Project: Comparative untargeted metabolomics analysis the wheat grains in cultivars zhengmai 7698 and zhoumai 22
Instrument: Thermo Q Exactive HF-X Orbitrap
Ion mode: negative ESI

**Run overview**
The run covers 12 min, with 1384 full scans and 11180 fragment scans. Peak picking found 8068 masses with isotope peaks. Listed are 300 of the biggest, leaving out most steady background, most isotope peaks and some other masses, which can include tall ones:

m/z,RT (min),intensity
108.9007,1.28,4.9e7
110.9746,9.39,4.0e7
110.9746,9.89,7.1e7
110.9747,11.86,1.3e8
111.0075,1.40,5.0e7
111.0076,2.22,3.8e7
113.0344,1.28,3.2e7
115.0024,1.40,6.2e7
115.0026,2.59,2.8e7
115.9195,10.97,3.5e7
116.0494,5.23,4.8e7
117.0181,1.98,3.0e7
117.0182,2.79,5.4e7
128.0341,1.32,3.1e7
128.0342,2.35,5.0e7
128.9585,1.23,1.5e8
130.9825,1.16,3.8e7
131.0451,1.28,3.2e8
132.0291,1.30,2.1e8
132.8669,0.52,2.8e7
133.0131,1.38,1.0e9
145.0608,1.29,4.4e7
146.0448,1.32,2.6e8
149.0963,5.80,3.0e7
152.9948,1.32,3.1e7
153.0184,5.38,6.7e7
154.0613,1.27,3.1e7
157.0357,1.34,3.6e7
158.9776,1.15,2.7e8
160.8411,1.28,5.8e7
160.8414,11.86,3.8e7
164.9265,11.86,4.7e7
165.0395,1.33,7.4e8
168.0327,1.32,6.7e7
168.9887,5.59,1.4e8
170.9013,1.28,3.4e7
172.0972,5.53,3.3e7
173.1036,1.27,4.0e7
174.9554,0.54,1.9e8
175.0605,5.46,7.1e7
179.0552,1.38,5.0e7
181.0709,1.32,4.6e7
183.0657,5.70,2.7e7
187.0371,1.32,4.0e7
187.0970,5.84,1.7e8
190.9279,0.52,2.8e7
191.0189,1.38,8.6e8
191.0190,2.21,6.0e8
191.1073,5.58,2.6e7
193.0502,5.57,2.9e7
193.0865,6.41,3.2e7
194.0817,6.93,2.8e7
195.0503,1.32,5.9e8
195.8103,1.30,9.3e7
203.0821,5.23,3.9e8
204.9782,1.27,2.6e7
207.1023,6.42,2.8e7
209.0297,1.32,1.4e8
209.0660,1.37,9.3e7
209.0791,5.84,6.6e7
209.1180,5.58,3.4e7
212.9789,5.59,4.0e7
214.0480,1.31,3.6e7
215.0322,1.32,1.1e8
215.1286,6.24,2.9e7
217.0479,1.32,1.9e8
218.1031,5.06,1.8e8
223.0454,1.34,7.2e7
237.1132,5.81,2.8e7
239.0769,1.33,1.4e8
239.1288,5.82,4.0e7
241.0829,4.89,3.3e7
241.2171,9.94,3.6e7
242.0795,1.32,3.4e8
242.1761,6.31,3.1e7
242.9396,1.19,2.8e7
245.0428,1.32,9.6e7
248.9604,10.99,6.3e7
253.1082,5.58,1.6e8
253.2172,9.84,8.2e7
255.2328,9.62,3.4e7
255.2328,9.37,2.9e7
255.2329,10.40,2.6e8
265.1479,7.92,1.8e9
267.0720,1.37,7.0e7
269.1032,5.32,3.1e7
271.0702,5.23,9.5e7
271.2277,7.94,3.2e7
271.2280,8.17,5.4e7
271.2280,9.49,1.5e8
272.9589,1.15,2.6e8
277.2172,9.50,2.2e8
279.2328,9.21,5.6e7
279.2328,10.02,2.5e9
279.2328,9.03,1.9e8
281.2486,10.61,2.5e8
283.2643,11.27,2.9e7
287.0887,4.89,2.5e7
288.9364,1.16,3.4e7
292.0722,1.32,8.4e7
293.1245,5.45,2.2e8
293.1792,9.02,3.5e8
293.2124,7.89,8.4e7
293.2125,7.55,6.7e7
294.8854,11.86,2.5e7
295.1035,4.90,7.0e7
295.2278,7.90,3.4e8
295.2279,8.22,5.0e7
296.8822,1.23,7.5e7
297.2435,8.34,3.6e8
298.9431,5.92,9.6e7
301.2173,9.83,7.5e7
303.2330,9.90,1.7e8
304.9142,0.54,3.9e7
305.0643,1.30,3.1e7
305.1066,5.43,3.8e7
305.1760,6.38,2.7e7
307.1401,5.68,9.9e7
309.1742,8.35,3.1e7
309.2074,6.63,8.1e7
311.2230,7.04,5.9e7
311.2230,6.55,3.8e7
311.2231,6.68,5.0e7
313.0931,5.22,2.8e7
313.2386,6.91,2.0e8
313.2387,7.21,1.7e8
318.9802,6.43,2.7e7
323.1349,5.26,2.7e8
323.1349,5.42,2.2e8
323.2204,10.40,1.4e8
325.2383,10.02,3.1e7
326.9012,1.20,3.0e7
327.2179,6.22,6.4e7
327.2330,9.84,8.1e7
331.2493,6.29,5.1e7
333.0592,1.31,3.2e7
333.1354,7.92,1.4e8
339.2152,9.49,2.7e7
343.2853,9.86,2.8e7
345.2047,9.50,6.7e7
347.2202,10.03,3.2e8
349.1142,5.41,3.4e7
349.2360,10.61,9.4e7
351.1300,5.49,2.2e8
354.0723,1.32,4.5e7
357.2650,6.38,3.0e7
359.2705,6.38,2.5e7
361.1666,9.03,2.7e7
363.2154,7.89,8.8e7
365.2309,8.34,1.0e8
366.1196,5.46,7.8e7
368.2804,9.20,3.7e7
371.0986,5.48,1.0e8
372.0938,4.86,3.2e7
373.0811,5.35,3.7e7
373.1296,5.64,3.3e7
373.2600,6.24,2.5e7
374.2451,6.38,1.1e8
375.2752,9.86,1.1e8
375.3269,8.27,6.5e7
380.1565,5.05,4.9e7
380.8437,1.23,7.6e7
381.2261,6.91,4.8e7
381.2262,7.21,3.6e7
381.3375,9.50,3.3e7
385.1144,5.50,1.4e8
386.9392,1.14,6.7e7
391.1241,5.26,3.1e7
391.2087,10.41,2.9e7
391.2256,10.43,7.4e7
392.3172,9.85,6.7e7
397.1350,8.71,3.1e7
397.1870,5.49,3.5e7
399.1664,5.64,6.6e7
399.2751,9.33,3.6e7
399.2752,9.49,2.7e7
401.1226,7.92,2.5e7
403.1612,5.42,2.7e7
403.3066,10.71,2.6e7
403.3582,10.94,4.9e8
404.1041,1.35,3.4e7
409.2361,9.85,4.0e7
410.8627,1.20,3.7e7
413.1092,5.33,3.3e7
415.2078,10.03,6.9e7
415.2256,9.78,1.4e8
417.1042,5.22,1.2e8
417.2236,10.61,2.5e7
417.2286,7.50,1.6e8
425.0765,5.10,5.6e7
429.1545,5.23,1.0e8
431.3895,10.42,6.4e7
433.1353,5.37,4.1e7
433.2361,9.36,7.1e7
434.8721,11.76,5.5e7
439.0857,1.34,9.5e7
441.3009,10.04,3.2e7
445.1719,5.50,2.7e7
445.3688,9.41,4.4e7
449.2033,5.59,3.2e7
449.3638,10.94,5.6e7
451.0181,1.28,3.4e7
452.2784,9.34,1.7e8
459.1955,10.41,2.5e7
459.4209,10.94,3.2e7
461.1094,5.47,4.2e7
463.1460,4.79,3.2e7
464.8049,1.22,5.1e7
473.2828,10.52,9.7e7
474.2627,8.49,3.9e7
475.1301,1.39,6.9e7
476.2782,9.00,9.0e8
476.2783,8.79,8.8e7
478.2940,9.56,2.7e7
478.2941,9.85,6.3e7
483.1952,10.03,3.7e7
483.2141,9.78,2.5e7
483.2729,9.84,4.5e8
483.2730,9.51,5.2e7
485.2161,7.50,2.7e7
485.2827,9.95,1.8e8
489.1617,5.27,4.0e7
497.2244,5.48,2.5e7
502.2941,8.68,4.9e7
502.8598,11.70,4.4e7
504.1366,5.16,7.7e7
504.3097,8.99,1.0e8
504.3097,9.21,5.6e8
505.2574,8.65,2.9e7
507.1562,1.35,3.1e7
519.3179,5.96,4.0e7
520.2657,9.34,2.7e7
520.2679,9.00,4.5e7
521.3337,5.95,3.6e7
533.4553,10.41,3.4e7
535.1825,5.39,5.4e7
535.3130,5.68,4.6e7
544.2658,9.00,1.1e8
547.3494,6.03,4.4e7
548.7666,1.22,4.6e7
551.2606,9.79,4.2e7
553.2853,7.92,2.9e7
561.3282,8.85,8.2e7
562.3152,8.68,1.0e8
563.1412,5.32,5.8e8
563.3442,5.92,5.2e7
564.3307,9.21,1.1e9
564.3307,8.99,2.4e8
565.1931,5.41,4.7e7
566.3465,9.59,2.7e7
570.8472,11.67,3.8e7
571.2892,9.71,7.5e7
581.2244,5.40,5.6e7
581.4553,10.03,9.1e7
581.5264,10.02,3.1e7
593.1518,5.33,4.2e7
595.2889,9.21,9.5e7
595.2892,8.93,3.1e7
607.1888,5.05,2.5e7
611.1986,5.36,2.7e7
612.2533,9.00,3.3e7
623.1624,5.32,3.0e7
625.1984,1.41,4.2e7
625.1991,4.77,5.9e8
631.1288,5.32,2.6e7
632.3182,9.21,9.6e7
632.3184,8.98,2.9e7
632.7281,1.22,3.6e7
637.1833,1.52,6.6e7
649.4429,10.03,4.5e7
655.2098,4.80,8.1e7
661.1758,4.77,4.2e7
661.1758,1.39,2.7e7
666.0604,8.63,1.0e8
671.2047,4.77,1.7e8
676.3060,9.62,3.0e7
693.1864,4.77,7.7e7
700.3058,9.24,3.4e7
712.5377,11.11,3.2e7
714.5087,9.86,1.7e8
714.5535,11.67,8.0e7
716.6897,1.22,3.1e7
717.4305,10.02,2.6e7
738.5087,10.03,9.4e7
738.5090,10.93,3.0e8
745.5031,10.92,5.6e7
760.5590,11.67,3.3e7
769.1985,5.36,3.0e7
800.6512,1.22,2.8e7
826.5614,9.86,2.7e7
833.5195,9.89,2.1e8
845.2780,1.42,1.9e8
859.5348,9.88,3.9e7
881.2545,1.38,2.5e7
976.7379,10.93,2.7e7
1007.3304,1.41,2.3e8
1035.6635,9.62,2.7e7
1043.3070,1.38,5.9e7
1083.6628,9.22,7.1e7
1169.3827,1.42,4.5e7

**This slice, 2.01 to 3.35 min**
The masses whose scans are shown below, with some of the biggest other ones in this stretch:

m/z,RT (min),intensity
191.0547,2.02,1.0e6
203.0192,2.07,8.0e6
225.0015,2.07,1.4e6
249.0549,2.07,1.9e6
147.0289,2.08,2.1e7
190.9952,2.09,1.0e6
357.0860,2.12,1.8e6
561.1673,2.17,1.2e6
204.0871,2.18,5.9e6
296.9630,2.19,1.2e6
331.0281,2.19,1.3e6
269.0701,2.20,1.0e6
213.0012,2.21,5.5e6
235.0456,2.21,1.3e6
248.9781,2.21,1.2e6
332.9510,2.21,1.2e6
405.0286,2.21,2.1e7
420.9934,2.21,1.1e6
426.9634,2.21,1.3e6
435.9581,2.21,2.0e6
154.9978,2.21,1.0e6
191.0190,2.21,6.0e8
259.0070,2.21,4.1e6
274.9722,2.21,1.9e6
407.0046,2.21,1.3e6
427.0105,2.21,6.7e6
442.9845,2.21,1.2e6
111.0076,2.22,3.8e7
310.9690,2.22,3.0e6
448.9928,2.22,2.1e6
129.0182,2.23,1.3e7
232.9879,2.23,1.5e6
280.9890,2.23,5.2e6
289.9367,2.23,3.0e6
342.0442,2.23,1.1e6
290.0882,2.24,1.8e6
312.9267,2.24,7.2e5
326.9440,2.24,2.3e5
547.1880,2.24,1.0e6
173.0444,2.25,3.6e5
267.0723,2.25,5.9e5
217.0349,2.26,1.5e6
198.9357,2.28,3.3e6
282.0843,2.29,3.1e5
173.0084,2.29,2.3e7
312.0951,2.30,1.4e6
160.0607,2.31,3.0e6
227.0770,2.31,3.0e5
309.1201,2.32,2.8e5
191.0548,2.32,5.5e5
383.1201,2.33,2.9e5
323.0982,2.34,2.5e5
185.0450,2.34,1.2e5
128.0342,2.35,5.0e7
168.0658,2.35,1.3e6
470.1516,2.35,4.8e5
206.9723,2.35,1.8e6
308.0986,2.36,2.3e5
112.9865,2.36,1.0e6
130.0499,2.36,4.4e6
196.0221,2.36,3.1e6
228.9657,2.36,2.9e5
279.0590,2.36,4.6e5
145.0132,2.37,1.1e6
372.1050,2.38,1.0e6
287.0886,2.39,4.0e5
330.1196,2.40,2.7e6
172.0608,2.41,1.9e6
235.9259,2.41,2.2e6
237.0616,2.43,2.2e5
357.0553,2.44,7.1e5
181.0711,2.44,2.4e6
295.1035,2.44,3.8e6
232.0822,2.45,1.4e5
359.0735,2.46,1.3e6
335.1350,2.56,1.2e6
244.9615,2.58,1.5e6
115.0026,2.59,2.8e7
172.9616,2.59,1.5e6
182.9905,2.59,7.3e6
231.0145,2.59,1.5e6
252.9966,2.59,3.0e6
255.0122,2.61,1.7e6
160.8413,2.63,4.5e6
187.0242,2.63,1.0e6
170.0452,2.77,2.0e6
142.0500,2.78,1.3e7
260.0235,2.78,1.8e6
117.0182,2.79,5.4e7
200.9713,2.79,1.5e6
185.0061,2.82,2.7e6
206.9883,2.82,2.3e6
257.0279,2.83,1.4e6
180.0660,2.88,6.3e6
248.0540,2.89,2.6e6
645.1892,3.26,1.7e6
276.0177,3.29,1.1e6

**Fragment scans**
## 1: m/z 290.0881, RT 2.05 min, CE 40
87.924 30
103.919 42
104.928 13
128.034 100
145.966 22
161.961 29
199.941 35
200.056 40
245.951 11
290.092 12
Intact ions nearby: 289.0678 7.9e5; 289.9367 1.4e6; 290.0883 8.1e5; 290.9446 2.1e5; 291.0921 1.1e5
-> Best ion formula, uncertain: C11H16NO8-. Some main peaks are unassigned, so the spectrum may be mixed. The spectrum may be mixed.

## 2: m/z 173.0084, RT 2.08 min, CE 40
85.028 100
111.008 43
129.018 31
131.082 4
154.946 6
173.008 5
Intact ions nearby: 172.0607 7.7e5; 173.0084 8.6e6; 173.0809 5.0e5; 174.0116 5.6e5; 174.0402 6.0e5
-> [M-H]- of C6H6O6, probably Aconitic acid, O=C(O)C=C(CC(=O)O)C(=O)O. Likely class: Carboxylic acids and derivatives.
Candidates for C6H6O6 [M-H]-, with the chance of each: Aconitic acid, O=C(O)C=C(CC(=O)O)C(=O)O (0.87); none of these (0.13)
Peaks: 85.028 = C4H5O2- (loss of C2O4); 111.008 = C5H3O3- (loss of CH2O3); 129.018 = C5H5O4- (loss of CO2); 173.008 = C6H5O6- precursor

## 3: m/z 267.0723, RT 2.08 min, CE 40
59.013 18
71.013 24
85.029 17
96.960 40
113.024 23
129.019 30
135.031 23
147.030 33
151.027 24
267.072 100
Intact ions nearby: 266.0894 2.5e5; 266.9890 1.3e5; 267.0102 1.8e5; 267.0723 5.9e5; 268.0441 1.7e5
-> The ion is C9H15O9-. This scan alone may not settle the call.

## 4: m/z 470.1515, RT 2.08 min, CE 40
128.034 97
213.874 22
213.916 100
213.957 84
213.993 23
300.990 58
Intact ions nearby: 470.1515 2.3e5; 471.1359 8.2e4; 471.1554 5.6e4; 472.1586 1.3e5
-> Best ion formula, uncertain: C17H28NO14-. Some main peaks are unassigned, so the spectrum may be mixed.

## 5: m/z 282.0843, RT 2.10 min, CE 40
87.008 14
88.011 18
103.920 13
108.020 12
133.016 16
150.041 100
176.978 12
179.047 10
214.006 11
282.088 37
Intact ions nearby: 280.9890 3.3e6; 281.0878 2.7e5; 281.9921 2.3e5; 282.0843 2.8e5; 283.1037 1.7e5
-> Likely formula C10H13N5O5 ([M-H]-, ion C10H12N5O5-). Likely class: Purine nucleosides.
Peaks: 87.008 = C3H3O3-; 108.020 = C4H2N3O-; 150.041 = C5H4N5O-

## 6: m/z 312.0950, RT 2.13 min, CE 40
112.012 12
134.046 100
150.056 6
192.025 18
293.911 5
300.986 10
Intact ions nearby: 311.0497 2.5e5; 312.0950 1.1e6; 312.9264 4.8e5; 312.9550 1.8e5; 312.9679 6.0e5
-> The ion is C11H14N5O6-.
Peaks: 134.046 = C5H4N5-; 150.056 = C8H8NO2-; 192.025 = C4H6N3O6-

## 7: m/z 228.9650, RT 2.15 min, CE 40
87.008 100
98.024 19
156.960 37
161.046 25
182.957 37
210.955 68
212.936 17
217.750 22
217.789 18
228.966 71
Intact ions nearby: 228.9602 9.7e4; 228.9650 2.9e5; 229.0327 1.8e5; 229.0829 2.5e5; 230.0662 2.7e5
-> Likely inorganic or metal-containing ion. The spectrum may be mixed.

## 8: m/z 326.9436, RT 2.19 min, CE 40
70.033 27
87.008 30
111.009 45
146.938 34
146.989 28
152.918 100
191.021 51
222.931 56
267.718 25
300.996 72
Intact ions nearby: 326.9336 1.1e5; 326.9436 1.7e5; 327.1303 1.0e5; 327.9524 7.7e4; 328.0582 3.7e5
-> Formula: undetermined. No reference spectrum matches. The spectrum may be mixed.

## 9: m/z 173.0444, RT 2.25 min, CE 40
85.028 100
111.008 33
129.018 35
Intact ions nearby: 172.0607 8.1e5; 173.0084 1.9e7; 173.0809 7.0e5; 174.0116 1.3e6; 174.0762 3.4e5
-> The ion is C7H9O5-.
Peaks: 85.028 = C4H5O2- (loss of C3H4O3); 111.008 = C5H3O3- (loss of C2H6O2); 129.018 = C5H5O4- (loss of C2H4O)

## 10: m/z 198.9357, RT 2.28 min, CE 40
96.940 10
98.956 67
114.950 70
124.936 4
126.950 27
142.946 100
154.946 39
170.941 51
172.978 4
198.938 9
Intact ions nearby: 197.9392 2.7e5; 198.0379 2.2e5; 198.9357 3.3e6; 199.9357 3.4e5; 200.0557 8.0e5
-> Likely inorganic or metal-containing ion.

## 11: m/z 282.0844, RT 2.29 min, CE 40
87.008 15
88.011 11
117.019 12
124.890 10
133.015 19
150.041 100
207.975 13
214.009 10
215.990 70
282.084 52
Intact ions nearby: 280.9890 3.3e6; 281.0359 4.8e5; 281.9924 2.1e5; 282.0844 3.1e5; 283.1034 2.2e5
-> Best ion formula, uncertain: C10H12N5O5-. The spectrum may be mixed.
Peaks: 87.008 = C3H3O3-; 150.041 = C5H4N5O-; 282.084 = C10H12N5O5- precursor

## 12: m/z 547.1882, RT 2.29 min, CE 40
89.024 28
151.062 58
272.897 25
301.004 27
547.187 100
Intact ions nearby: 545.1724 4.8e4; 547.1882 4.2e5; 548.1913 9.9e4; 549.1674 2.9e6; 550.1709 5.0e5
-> Best ion formula, uncertain: C20H35O17-.

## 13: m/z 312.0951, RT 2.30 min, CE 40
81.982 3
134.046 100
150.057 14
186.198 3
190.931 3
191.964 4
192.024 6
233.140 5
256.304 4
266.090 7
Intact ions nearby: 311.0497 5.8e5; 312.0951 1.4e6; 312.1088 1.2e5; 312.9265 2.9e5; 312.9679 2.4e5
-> Best ion formula, uncertain: C11H14N5O6-. This scan alone may not settle the call.
Peaks: 134.046 = C5H4N5-; 192.024 = C4H6N3O6-

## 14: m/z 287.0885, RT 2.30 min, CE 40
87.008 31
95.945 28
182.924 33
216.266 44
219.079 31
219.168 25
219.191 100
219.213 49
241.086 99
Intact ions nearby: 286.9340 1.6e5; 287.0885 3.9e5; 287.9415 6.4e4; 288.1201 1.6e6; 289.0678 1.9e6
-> Best ion formula, uncertain: C11H15N2O7-. Some main peaks are unassigned, so the spectrum may be mixed.

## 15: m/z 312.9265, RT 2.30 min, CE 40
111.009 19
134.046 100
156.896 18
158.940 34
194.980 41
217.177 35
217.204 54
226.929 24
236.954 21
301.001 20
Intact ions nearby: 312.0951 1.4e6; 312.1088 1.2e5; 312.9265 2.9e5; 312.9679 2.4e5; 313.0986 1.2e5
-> Likely inorganic or metal-containing ion. The spectrum may be mixed.

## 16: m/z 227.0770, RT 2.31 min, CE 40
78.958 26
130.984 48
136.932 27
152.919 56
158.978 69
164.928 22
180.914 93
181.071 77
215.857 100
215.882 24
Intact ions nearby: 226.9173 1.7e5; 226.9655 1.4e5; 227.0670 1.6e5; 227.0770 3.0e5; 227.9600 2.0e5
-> Likely metal adduct ion. The spectrum may be mixed.

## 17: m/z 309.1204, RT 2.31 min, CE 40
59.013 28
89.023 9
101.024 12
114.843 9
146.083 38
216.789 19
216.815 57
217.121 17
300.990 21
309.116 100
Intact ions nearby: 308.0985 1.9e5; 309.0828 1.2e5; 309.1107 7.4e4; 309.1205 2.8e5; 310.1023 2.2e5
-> Formula: undetermined. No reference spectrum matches. The spectrum may be mixed.

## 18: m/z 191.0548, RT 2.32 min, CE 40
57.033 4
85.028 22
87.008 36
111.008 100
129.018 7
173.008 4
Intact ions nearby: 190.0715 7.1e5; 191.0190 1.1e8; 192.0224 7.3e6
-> The ion is C7H11O6-.
Peaks: 85.028 = C4H5O2-; 87.008 = C3H3O3-; 111.008 = C5H3O3-; 129.018 = C5H5O4- (loss of C2H6O2)

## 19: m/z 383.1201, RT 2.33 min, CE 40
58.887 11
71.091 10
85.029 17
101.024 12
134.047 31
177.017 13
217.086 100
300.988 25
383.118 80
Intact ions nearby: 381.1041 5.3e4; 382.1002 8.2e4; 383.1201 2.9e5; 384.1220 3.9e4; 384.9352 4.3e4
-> Tentatively Quinic acid, O=C(O)C1(O)CC(O)C(O)C(O)C1 (C7H12O6, [2M-H]-). This ion alone may not settle the call.
Peaks: 85.029 = C4H5O2-; 101.024 = C4H5O3-; 217.086 = C13H13O3-; 383.118 = C14H23O12- precursor

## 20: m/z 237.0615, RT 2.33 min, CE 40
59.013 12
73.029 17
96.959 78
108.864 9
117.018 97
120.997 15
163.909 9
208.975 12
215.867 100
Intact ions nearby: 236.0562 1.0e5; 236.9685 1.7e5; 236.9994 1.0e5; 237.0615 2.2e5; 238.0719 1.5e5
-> Best ion formula, uncertain: C8H13O8-. This scan alone may not settle the call. Some main peaks are unassigned, so the spectrum may be mixed. The spectrum may be mixed.

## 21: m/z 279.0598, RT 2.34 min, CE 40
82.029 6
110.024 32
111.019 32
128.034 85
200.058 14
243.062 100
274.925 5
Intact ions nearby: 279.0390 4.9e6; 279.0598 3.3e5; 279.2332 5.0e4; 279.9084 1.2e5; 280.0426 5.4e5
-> Formula: undetermined. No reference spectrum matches. The spectrum may be mixed.

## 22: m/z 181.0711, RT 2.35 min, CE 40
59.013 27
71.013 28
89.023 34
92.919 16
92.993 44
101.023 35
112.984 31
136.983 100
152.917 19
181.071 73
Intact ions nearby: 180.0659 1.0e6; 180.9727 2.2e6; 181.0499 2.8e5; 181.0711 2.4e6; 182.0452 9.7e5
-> The ion is C6H13O6-. The spectrum may be mixed.

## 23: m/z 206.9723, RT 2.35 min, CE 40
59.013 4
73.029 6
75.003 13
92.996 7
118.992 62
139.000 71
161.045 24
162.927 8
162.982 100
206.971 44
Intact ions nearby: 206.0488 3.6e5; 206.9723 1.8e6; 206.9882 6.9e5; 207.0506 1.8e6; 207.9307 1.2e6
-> Best ion formula, uncertain: C4F5O4-. The spectrum may be mixed.
Peaks: 92.996 = C3F3-; 118.992 = C2F5- (loss of C2O4); 162.982 = C3F5O2- (loss of CO2); 206.971 = C4F5O4- precursor

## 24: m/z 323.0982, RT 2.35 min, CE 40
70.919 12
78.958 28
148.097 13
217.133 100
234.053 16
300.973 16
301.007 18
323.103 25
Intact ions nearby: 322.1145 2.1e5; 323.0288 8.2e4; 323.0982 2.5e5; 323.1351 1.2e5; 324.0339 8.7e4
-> Best ion formula, uncertain: C12H19O10-. This scan alone may not settle the call. Some main peaks are unassigned, so the spectrum may be mixed.

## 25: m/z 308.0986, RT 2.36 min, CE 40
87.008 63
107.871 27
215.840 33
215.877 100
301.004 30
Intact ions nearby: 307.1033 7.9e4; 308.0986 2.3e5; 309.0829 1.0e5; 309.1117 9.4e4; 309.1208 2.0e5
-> Best ion formula, uncertain: C11H18NO9-. This scan alone may not settle the call. Some main peaks are unassigned, so the spectrum may be mixed.

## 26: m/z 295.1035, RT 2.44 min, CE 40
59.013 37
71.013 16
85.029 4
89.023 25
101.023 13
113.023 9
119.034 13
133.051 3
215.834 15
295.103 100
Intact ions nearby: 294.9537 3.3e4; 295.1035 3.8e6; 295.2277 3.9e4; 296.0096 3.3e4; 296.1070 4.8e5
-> Likely formula C11H20O9 ([M-H]-, ion C11H19O9-).
Peaks: 59.013 = C2H3O2-; 71.013 = C3H3O2-; 85.029 = C4H5O2-; 89.023 = C3H5O3-; 101.023 = C4H5O3-; 113.023 = C5H5O3-; 119.034 = C4H7O4-; 295.103 = C11H19O9- precursor

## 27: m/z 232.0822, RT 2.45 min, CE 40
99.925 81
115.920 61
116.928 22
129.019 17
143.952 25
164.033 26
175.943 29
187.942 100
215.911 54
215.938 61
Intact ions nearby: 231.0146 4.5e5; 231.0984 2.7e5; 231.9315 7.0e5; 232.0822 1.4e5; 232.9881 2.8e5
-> Likely inorganic or metal-containing ion. The spectrum may be mixed.

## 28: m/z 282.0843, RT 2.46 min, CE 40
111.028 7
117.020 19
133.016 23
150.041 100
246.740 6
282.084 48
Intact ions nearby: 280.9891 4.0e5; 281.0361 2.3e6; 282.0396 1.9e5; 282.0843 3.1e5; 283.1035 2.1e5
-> The ion is C10H12N5O5-.
Peaks: 111.028 = C2H7O5-; 150.041 = C5H4N5O-; 282.084 = C10H12N5O5- precursor

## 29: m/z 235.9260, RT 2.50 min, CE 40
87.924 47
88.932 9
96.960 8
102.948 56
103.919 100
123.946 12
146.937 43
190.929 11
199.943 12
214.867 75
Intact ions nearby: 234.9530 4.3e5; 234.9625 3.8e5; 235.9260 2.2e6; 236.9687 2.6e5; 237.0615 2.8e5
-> Likely inorganic or metal-containing ion.

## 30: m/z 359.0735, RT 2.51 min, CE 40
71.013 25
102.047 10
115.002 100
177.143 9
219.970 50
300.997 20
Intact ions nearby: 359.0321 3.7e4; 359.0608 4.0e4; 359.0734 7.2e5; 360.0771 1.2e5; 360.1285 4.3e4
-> Formula: undetermined. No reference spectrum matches.

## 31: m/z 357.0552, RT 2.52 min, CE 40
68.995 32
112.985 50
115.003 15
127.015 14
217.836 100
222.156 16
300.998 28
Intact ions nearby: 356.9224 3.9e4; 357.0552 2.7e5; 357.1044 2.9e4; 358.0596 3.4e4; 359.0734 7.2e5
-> Likely inorganic or metal-containing ion.

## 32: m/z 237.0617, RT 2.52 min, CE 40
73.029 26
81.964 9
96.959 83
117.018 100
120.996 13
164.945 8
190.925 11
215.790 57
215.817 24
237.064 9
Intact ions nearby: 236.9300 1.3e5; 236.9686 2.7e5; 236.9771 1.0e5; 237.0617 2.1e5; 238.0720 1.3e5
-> The ion is C8H13O8-. This scan alone may not settle the call. Some main peaks are unassigned, so the spectrum may be mixed. The spectrum may be mixed.

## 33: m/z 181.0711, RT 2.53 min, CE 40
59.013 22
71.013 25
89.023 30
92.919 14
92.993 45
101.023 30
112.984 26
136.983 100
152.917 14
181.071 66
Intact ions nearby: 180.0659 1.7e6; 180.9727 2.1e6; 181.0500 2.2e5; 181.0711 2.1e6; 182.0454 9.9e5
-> The ion is C6H13O6-. The spectrum may be mixed.

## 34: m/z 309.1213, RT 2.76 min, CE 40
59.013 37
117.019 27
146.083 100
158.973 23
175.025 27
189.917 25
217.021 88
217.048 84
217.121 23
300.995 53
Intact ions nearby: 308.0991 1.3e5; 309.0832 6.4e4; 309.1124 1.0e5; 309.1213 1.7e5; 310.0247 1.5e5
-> Formula: undetermined. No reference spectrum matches. The spectrum may be mixed.

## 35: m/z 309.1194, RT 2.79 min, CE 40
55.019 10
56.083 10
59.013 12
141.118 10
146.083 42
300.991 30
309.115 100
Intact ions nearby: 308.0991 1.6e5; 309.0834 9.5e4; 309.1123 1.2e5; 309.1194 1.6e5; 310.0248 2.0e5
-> Formula: undetermined. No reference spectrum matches. The spectrum may be mixed.

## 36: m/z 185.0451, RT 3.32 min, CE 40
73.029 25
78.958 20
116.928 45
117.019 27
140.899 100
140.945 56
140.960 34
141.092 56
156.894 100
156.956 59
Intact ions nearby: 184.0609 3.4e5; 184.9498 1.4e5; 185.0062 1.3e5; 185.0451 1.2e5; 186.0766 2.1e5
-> Formula: undetermined. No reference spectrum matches. The spectrum may be mixed.

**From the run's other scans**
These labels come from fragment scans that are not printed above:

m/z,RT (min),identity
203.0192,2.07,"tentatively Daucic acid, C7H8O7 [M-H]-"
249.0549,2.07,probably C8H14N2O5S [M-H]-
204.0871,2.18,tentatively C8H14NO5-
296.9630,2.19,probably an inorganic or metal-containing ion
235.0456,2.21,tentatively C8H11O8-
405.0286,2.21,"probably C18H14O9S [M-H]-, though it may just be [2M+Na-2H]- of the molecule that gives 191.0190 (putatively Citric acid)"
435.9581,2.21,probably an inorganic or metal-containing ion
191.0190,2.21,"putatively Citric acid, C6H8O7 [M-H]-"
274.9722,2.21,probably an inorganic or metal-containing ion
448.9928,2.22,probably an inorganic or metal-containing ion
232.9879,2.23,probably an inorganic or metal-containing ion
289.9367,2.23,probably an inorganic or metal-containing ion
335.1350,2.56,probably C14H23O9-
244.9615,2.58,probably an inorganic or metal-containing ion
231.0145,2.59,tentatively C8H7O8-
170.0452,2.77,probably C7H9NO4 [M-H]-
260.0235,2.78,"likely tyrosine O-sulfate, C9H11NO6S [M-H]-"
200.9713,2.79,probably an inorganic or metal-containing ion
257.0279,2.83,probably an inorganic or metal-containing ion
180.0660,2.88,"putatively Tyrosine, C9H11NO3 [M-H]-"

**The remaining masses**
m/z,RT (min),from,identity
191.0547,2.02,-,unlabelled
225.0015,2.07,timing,probably [M+Na-2H]- of the molecule that gives 203.0192 (tentatively Daucic acid)
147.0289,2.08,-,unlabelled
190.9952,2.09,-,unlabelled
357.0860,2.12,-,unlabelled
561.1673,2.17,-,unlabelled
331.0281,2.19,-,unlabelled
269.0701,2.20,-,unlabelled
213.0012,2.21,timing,probably [M+Na-2H]- of the molecule that gives 191.0190 (putatively Citric acid)
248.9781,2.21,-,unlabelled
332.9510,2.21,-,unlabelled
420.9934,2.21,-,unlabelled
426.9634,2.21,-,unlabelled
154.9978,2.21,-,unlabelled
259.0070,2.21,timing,probably [M-H+HCOONa]- of the molecule that gives 191.0190 (putatively Citric acid)
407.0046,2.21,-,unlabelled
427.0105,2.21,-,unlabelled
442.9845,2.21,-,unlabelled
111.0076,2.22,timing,probably an in-source fragment of the molecule that gives 173.0084 (likely Aconitic acid)
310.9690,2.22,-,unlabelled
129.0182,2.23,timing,probably an in-source fragment of the molecule that gives 173.0084 (likely Aconitic acid)
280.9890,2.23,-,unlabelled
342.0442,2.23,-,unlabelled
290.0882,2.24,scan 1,tentatively C11H16NO8- (the spectrum may be mixed)
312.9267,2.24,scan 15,probably an inorganic or metal-containing ion
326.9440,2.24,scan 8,unlabelled
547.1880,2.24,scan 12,tentatively C20H35O17-
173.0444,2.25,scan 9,C7H9O5-
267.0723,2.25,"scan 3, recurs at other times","probably C9H15O9- (perhaps background, or a peak's tail)"
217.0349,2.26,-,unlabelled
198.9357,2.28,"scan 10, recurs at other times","probably an inorganic or metal-containing ion (perhaps background, or a peak's tail)"
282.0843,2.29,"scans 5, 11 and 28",probably C10H13N5O5 [M-H]-
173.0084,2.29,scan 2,"likely Aconitic acid, C6H6O6 [M-H]-"
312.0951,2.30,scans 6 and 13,C11H14N5O6-
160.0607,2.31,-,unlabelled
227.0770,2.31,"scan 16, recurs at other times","probably a metal adduct ion (perhaps background, or a peak's tail)"
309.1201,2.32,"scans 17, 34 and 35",unlabelled
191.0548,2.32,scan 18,C7H11O6-
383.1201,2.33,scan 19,"tentatively Quinic acid, C7H12O6 [2M-H]-"
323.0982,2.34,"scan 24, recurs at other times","tentatively C12H19O10- (the spectrum may be mixed) (perhaps background, or a peak's tail)"
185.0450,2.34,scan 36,unlabelled
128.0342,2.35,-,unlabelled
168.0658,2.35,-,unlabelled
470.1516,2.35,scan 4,tentatively C17H28NO14- (the spectrum may be mixed)
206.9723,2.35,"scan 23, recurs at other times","tentatively C4F5O4- (the spectrum may be mixed) (perhaps background, or a peak's tail)"
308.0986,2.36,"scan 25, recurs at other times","tentatively C11H18NO9- (the spectrum may be mixed) (perhaps background, or a peak's tail)"
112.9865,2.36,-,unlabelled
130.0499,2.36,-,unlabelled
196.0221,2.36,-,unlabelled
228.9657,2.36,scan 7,probably an inorganic or metal-containing ion
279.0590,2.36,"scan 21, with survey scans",probably an isotope peak of 277.0598
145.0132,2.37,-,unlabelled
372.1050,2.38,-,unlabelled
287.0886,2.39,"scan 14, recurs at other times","tentatively C11H15N2O7- (the spectrum may be mixed) (perhaps background, or a peak's tail)"
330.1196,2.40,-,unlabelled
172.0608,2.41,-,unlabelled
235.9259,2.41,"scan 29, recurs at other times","probably an inorganic or metal-containing ion (perhaps background, or a peak's tail)"
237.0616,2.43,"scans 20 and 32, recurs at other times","tentatively C8H13O8- (the spectrum may be mixed) (perhaps background, or a peak's tail)"
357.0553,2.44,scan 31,probably an inorganic or metal-containing ion
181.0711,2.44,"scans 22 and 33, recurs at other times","probably C6H13O6- (the spectrum may be mixed) (perhaps background, or a peak's tail)"
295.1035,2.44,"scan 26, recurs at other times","probably C11H20O9 [M-H]- (perhaps background, or a peak's tail)"
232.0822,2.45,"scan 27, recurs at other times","probably an inorganic or metal-containing ion (perhaps background, or a peak's tail)"
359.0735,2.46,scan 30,unlabelled
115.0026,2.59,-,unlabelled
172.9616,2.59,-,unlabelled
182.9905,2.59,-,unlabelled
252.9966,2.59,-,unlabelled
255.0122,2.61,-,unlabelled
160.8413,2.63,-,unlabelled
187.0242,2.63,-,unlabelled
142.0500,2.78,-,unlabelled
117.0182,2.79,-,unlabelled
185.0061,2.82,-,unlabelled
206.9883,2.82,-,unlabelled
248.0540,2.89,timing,probably [M-H+HCOONa]- of the molecule that gives 180.0660 (putatively Tyrosine)
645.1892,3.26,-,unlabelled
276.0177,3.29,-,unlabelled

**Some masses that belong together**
- At 2.07 min, 2 masses probably come from one molecule, tentatively Daucic acid (C7H8O7): 203.0192 [M-H]- and 225.0015 [M+Na-2H]-.
- At 2.21 min, 3 masses probably come from one molecule, putatively Citric acid (C6H8O7): 191.0190 [M-H]-, 213.0012 [M+Na-2H]- and 259.0070 [M-H+HCOONa]-.
- At 2.29 min, 3 masses probably come from one molecule, likely Aconitic acid (C6H6O6): 173.0084 [M-H]-, 111.0076 fragment and 129.0182 fragment.
- At 2.88 min, 2 masses probably come from one molecule, putatively Tyrosine (C9H11NO3): 180.0660 [M-H]- and 248.0540 [M-H+HCOONa]-.